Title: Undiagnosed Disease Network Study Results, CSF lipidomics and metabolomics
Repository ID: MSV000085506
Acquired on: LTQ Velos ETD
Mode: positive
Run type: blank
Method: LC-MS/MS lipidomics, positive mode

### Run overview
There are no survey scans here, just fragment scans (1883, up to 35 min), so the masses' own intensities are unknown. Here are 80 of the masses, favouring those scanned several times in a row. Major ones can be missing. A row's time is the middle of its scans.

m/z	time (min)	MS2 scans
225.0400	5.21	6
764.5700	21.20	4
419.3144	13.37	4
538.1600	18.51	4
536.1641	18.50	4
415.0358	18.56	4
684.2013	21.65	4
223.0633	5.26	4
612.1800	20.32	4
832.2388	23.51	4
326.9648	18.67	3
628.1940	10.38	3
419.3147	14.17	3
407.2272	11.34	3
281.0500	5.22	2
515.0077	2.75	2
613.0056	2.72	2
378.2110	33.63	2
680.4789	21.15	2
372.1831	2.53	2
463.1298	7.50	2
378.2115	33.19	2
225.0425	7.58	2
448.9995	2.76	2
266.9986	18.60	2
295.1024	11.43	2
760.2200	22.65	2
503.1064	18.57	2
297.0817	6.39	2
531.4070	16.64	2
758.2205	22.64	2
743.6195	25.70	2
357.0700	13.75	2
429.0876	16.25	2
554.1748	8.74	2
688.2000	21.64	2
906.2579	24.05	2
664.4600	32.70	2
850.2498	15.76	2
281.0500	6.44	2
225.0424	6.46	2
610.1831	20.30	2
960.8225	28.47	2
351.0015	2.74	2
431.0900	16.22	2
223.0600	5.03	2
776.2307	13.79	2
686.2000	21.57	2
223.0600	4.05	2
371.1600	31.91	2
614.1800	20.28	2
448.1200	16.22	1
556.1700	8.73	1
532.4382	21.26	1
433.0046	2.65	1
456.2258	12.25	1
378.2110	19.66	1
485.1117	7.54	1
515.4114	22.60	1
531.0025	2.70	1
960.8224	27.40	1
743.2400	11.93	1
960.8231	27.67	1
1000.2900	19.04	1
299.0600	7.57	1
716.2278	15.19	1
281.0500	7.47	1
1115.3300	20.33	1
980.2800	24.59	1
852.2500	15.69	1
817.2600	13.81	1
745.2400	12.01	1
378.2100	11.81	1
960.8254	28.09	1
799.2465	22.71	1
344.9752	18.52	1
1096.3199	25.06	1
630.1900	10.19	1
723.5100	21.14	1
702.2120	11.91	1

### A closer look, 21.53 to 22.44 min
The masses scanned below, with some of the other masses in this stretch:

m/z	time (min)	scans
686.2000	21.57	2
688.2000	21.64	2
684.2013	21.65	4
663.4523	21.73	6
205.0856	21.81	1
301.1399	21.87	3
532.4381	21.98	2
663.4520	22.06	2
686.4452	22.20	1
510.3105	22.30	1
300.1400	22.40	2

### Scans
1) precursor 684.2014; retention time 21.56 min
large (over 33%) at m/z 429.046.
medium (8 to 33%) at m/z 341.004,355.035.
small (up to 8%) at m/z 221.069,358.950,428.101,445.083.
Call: Likely siloxane background ion. A better scan would help confirm this.

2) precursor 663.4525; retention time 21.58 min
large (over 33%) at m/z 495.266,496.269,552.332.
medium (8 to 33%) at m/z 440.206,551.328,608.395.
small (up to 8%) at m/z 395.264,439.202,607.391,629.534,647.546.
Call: Likely Tris(2,4-di-tert-butylphenyl)phosphate, CC(C)(C)c1ccc(OP(=O)(Oc2ccc(C(C)(C)C)cc2C(C)(C)C)Oc2ccc(C(C)(C)C)cc2C(C)(C)C)c(C(C)(C)C)c1 (C42H63O4P, [M+H]+).

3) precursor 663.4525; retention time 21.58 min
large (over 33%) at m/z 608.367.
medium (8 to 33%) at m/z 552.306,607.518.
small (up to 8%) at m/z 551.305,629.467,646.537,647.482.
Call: The ion is C42H64O4P+. A better scan would help confirm this. Much of the strong signal is not assigned to this ion.

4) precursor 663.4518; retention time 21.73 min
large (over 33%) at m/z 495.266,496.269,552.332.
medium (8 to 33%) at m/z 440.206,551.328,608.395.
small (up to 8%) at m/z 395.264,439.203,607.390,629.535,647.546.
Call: Likely Tris(2,4-di-tert-butylphenyl)phosphate, CC(C)(C)c1ccc(OP(=O)(Oc2ccc(C(C)(C)C)cc2C(C)(C)C)Oc2ccc(C(C)(C)C)cc2C(C)(C)C)c(C(C)(C)C)c1 (C42H63O4P, [M+H]+).

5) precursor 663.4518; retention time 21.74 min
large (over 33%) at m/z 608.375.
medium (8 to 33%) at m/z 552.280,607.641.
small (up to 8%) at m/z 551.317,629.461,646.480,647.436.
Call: The ion is C42H64O4P+. A better scan would help confirm this. Much of the strong signal is not assigned to this ion.

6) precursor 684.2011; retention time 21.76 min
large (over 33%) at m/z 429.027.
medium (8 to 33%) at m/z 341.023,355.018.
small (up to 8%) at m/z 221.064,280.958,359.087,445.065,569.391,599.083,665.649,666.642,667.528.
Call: Likely siloxane background ion. A better scan would help confirm this.

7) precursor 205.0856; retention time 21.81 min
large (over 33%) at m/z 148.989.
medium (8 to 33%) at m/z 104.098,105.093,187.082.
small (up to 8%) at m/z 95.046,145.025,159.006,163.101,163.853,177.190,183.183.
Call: The ion is C12H13O3+. A better scan would help confirm this. Much of the strong signal is not assigned to this ion.

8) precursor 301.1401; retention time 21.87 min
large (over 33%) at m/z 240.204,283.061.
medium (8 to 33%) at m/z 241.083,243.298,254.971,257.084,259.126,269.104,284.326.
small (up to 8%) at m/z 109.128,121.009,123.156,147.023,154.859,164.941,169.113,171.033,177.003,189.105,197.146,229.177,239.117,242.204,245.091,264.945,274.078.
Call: Tentative composition C16H22NaO4+. A better scan would help confirm this.

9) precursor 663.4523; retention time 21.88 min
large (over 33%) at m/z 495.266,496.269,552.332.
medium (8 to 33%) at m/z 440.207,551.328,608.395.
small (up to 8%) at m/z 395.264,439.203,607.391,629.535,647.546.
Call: Likely Tris(2,4-di-tert-butylphenyl)phosphate, CC(C)(C)c1ccc(OP(=O)(Oc2ccc(C(C)(C)C)cc2C(C)(C)C)Oc2ccc(C(C)(C)C)cc2C(C)(C)C)c(C(C)(C)C)c1 (C42H63O4P, [M+H]+).

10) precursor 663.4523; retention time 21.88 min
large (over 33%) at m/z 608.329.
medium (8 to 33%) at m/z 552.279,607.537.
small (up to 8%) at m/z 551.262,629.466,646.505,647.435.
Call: The ion is C42H64O4P+. A better scan would help confirm this. Much of the strong signal is not assigned to this ion.

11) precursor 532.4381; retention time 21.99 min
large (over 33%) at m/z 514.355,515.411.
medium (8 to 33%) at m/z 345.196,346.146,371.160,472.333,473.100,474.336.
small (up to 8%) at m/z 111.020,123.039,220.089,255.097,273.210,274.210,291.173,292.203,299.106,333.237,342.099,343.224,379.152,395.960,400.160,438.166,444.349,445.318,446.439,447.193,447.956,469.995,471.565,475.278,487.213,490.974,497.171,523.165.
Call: Losses from the precursor: NH3 to 515.411. Tentative composition C33H58NO4+.

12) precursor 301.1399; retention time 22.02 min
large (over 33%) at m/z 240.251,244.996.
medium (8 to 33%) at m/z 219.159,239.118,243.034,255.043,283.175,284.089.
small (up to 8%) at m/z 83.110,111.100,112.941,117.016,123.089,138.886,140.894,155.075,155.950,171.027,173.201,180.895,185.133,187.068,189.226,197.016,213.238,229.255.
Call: The ion is C16H22NaO4+. A better scan would help confirm this.

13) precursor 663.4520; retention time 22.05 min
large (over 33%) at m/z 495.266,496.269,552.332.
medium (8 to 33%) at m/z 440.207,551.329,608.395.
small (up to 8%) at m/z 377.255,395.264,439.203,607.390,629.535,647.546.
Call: Likely Tris(2,4-di-tert-butylphenyl)phosphate, CC(C)(C)c1ccc(OP(=O)(Oc2ccc(C(C)(C)C)cc2C(C)(C)C)Oc2ccc(C(C)(C)C)cc2C(C)(C)C)c(C(C)(C)C)c1 (C42H63O4P, [M+H]+).

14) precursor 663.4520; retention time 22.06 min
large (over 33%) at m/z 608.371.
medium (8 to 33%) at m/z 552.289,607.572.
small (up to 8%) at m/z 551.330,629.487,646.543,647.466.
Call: The ion is C42H64O4P+. A better scan would help confirm this. Much of the strong signal is not assigned to this ion.

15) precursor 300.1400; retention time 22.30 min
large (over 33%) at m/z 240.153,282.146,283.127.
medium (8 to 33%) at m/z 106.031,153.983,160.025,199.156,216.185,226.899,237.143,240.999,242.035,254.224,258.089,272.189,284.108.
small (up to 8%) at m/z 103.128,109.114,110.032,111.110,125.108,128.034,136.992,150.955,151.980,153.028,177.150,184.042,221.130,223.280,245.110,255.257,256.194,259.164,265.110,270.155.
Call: Fragments with one fitting formula: 128.034 C5H6NO3+, 125.108 C7H13N2+. Formula: undetermined. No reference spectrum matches.

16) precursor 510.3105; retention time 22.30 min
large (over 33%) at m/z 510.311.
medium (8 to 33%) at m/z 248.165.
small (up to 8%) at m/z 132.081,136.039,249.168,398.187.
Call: Likely Cyasorb, CCCCCCCCOc1ccc(-c2nc(-c3ccc(C)cc3C)nc(-c3ccc(C)cc3C)n2)c(O)c1 (C33H39N3O2, [M+H]+).
Candidates for C33H39N3O2 [M+H]+, with the chance of each:
- Cyasorb, CCCCCCCCOc1ccc(-c2nc(-c3ccc(C)cc3C)nc(-c3ccc(C)cc3C)n2)c(O)c1 0.82
- CCCCC(CC)COc1ccc(-c2nc(-c3ccc(C)cc3C)nc(-c3ccc(C)cc3C)n2)c(O)c1 0.03
- none of these 0.15

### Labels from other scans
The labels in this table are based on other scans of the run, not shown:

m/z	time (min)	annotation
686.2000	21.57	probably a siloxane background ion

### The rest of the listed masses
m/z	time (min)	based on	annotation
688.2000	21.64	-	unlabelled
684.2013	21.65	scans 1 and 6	probably a siloxane background ion
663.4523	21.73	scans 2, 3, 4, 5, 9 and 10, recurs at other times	likely Tris(2,4-di-tert-butylphenyl)phosphate, C42H63O4P [M+H]+, usually a lab contaminant (perhaps background, or a peak's tail)
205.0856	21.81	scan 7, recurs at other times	probably C12H13O3+ (the spectrum may be mixed) (perhaps background, or a peak's tail)
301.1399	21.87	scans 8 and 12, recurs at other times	tentatively C16H22NaO4+ (perhaps background, or a peak's tail)
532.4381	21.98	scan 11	tentatively C33H58NO4+
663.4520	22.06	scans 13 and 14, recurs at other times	likely Tris(2,4-di-tert-butylphenyl)phosphate, C42H63O4P [M+H]+, usually a lab contaminant (perhaps background, or a peak's tail)
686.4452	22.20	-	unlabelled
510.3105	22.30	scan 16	likely Cyasorb, C33H39N3O2 [M+H]+, usually a lab contaminant
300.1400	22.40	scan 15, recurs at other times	unlabelled (perhaps background, or a peak's tail)